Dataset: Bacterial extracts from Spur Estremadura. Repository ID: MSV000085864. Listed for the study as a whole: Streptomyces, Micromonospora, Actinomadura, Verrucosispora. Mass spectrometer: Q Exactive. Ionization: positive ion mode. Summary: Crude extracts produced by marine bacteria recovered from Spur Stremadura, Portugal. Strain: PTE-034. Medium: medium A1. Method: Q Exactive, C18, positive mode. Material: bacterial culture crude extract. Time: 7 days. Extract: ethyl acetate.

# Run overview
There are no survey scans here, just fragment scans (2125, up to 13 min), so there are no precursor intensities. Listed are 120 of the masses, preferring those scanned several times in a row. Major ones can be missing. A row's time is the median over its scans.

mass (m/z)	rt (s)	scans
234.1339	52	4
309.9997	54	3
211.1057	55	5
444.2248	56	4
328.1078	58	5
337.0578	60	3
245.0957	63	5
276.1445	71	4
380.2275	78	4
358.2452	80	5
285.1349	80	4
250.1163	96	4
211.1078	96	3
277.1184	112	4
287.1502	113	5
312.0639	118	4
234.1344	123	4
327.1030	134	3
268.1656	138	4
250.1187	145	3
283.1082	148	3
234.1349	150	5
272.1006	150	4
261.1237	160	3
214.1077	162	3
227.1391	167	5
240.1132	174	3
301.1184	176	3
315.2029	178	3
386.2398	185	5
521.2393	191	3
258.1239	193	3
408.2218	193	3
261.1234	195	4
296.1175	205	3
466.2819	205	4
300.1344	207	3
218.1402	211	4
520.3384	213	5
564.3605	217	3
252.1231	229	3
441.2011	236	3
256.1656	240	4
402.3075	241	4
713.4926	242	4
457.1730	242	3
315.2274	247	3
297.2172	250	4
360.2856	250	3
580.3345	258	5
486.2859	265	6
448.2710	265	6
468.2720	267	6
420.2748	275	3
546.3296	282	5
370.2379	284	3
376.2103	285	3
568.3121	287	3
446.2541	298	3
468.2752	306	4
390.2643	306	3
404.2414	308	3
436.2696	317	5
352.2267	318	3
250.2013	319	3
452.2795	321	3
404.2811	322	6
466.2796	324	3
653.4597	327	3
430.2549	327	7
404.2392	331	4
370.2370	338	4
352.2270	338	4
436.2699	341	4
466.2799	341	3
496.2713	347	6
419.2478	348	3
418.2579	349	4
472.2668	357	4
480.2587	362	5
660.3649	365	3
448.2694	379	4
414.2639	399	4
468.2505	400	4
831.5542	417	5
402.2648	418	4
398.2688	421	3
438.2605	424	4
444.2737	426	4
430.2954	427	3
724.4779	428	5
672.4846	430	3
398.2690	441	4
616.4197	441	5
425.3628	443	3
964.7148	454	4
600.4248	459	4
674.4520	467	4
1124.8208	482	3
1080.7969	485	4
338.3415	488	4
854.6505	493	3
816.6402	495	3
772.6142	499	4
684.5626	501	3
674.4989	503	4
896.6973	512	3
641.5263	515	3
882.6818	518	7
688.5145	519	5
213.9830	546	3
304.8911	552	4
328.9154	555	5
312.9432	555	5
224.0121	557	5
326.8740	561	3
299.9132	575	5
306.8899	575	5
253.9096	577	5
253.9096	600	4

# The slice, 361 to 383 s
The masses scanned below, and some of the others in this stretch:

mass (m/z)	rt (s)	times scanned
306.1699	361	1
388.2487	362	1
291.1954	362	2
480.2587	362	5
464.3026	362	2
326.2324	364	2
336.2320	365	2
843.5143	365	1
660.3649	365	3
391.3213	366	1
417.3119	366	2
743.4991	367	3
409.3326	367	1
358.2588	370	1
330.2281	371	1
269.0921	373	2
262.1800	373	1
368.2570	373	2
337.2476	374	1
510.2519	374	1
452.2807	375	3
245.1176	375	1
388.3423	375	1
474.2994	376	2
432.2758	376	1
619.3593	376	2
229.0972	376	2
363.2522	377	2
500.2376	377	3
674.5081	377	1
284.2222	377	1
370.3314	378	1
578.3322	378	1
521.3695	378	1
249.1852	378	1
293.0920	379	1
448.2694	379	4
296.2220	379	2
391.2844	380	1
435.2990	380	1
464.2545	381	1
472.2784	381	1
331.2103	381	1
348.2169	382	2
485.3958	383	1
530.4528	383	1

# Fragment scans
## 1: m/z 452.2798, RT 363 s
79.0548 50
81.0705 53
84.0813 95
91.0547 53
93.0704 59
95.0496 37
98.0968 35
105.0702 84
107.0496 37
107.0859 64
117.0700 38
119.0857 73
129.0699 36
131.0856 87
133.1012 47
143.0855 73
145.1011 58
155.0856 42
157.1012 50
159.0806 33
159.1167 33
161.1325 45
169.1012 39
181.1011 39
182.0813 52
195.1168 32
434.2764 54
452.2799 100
C28H38NO4+; most likely C28H37NO4 as [M+H]+. No structure assigned.

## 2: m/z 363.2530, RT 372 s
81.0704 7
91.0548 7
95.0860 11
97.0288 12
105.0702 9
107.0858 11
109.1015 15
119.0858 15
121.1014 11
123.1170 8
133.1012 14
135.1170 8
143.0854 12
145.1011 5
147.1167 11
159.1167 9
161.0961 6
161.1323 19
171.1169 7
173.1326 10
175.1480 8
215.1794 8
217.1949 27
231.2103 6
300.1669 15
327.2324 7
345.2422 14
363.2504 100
Mass differences fit H2O to 345.2422, 2 H2O to 327.2324, C5H8O4 to 231.2103, C6H10O4 to 217.1949. By mass alone: 161.1323 C12H17+, 143.0854 C11H11+, 133.1012 C10H13+, 119.0858 C9H11+, 109.1015 C8H13+. No formula scored well. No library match.

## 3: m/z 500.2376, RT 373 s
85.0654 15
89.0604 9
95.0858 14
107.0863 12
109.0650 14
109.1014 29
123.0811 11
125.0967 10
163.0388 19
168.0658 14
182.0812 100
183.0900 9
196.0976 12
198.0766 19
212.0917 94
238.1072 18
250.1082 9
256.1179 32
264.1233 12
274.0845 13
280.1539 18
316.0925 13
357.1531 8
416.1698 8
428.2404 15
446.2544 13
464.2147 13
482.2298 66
Mass differences fit 2 H2O to 464.2147. By mass alone: 123.0811 C8H11O+, 109.1014 C8H13+, 107.0863 C8H11+, 95.0858 C7H11+, 85.0654 C5H9O+. Candidate ion formulas, none certain: C24H35N3NaO7+ 0.28; C26H34N3O7+ 0.18. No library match.

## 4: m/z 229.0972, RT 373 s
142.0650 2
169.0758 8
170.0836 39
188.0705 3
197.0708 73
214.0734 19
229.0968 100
The ion is C13H13N2O2+.

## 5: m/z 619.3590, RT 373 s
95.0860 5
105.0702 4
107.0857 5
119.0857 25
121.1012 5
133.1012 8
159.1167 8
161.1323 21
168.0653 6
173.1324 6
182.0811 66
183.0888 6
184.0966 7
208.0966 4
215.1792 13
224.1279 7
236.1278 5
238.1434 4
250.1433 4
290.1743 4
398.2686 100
C33H51N2O9+; most likely C33H50N2O9 as [M+H]+. No structure assigned. Class: Prenol lipids.

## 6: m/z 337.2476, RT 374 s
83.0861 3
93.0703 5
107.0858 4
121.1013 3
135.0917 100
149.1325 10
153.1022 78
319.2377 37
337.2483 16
Mass differences fit H2O to 319.2377. Ion formula probably C19H33N2O3+. A better scan would help confirm this.

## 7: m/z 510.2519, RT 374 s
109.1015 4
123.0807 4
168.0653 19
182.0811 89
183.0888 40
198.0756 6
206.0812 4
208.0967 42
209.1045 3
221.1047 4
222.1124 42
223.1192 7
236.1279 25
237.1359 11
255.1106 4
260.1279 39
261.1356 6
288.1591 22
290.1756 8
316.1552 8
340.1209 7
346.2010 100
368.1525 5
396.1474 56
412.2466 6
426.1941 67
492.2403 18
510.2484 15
Mass differences fit H2O to 492.2403. Ion formula probably C26H40NO7S+. Class: Prenol lipids.

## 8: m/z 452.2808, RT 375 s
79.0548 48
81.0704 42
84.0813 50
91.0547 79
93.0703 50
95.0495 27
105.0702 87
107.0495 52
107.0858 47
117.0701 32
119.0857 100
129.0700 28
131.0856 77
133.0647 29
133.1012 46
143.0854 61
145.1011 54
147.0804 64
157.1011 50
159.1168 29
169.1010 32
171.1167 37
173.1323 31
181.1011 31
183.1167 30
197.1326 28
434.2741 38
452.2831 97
C28H38NO4+; most likely C28H37NO4 as [M+H]+. No structure assigned.

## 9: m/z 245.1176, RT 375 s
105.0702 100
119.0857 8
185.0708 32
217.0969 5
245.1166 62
By mass alone: 119.0857 C9H11+, 105.0702 C8H9+. No formula scored well. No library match.

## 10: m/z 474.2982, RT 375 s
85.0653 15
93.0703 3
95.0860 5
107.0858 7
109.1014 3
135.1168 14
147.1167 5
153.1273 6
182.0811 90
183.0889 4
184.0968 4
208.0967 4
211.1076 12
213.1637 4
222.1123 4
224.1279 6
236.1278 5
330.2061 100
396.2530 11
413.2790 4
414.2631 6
Mass differences fit C6H6 to 396.2530. By mass alone: 147.1167 C11H15+, 135.1168 C10H15+, 107.0858 C8H11+, 85.0653 C5H9O+. No formula scored well. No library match.

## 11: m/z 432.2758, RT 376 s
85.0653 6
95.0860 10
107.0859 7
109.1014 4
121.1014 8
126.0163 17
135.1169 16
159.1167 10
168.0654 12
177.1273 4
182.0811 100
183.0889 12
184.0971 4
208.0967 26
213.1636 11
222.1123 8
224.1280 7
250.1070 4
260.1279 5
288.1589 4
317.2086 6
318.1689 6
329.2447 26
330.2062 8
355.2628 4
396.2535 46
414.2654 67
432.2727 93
Mass differences fit H2O to 414.2654, 2 H2O to 396.2535. C25H38NO5+; most likely C25H37NO5 as [M+H]+. No structure assigned.

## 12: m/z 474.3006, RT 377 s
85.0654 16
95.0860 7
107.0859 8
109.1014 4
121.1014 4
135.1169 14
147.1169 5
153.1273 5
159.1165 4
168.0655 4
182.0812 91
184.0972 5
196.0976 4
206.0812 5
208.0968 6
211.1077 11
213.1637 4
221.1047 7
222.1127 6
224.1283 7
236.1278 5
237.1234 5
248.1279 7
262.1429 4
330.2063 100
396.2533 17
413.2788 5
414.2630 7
Mass differences fit C6H6 to 396.2533. By mass alone: 147.1169 C11H15+, 135.1169 C10H15+, 107.0859 C8H11+, 95.0860 C7H11+, 85.0654 C5H9O+. No formula scored well. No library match.

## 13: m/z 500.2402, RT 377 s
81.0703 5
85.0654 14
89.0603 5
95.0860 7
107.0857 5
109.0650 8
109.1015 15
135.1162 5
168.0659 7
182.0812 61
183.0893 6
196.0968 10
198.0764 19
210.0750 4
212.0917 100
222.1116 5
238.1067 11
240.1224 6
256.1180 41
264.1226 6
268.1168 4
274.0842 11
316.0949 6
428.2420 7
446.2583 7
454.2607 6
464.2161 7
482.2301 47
Mass differences fit H2O to 482.2301. By mass alone: 109.1015 C8H13+, 107.0857 C8H11+, 95.0860 C7H11+, 89.0603 C4H9O2+, 85.0654 C5H9O+. Candidate ion formulas, none certain: C26H34N3O7+ 0.39. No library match.

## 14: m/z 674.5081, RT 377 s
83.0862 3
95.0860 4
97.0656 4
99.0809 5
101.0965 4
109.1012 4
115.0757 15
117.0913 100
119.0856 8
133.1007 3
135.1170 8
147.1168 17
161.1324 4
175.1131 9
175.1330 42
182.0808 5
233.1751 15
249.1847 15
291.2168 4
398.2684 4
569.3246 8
[M+NH4]+ of C33H68O12; best candidate, uncertain: PPG (11), CC(O)COC(C)COC(C)COC(C)COC(C)COC(C)COC(C)COC(C)COC(C)COC(C)COC(C)CO. Class: Organooxygen compounds.
Chance of each structure for C33H68O12 [M+NH4]+:
- PPG (11), CC(O)COC(C)COC(C)COC(C)COC(C)COC(C)COC(C)COC(C)COC(C)COC(C)COC(C)CO 0.67
- something else 0.33

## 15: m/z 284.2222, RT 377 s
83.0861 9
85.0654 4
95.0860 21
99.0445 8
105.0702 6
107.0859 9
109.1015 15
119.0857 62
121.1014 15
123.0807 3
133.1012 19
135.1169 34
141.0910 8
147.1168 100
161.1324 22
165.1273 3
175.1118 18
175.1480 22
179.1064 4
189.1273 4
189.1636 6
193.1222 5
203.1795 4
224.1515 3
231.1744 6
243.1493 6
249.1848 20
Mass differences fit H2O + NH3 to 249.1848. C16H30NO3+; most likely C16H26O3 as [M+NH4]+. No structure assigned.

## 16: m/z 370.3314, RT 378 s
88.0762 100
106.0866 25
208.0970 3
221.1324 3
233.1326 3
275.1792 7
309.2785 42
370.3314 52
Lipid FA 18:1 amide of diethanolamine (C22H43NO3, [M+H]+); chains and positions are not fixed.

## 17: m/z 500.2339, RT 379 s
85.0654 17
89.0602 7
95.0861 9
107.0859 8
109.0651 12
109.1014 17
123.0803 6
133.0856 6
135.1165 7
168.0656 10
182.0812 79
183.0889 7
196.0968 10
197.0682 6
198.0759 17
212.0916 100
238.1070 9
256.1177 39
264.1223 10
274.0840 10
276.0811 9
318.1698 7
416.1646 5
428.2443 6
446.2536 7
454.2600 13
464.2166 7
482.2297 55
By mass alone: 109.1014 C8H13+, 107.0859 C8H11+, 95.0861 C7H11+, 89.0602 C4H9O2+, 85.0654 C5H9O+. No formula scored well. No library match.

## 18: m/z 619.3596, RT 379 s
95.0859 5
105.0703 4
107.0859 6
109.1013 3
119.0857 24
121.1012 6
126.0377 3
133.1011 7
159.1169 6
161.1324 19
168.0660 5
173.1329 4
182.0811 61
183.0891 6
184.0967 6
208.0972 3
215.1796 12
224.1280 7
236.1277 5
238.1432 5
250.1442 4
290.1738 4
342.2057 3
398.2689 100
C33H51N2O9+; most likely C33H50N2O9 as [M+H]+. No structure assigned. Class: Prenol lipids.

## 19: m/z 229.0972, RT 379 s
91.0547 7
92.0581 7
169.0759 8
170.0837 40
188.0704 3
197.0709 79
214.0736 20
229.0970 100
Mass differences fit CH4O to 197.0709. C13H13N2O2+; most likely C13H12N2O2 as [M+H]+. No structure assigned.

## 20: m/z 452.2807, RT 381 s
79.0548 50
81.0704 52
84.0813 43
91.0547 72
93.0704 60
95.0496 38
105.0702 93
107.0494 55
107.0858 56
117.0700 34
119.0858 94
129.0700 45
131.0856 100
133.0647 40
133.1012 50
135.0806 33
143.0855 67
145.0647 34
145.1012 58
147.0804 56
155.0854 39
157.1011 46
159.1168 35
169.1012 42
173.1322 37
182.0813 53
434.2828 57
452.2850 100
By mass alone: 143.0855 C11H11+, 131.0856 C10H11+, 119.0858 C9H11+, 105.0702 C8H9+, 91.0547 C7H7+. Possible markers: 91.0547 (benzyl or tropylium). Candidate ion formulas, none certain: C28H38NO4+ 0.42; C25H42NO4S+ 0.10. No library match.

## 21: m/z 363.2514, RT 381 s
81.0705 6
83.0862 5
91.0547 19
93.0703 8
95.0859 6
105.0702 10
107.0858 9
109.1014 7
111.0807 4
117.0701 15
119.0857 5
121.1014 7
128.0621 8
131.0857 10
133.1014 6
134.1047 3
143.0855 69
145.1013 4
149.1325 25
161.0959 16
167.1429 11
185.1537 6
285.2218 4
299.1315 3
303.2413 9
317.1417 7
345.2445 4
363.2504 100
Ion formula probably C20H36NaO4+. This ion alone may not settle the call.

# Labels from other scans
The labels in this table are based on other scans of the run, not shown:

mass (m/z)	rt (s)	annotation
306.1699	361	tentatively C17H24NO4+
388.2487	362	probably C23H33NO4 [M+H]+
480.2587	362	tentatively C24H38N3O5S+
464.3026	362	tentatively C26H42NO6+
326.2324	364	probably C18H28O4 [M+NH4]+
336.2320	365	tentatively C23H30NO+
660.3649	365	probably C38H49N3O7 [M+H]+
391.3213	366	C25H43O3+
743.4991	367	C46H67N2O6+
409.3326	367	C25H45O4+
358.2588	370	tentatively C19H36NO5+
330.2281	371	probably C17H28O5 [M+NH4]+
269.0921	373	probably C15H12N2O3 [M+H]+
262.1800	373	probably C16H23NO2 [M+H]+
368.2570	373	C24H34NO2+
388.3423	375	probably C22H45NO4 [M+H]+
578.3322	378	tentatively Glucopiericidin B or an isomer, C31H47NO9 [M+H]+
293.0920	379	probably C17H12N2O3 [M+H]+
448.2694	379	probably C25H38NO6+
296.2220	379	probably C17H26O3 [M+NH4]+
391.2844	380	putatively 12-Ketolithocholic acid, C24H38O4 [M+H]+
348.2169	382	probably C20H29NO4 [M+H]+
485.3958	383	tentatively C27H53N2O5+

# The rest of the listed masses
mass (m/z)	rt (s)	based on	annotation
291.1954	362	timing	probably [M+H-H2O]+ of the molecule that gives 326.2324 (C18H28O4)
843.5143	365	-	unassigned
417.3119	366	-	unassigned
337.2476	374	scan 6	tentatively C19H33N2O3+
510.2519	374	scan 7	tentatively C26H40NO7S+
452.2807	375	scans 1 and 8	probably C28H37NO4 [M+H]+
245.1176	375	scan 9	unassigned
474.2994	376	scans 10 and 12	unassigned
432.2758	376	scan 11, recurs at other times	probably C25H37NO5 [M+H]+ (perhaps background, or a peak's tail)
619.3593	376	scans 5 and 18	probably C33H50N2O9 [M+H]+
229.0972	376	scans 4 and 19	probably C13H12N2O2 [M+H]+
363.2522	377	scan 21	tentatively C20H36NaO4+
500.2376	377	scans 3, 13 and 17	unassigned
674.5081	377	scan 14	tentatively PPG (11), C33H68O12 [M+NH4]+, usually a lab contaminant
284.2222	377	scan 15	probably C16H26O3 [M+NH4]+
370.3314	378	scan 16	FA 18:1 amide of diethanolamine, C22H43NO3 [M+H]+, usually a lab contaminant
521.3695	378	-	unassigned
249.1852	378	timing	probably [M+H-H2O]+ of the molecule that gives 284.2222 (C16H26O3)
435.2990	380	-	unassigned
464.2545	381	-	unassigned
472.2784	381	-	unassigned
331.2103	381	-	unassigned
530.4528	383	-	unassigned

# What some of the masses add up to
- At 364 s, 2 masses probably come from one molecule, C18H28O4: 326.2324 [M+NH4]+ and 291.1954 [M+H-H2O]+.
- At 377 s, 2 masses probably come from one molecule, C16H26O3: 284.2222 [M+NH4]+ and 249.1852 [M+H-H2O]+.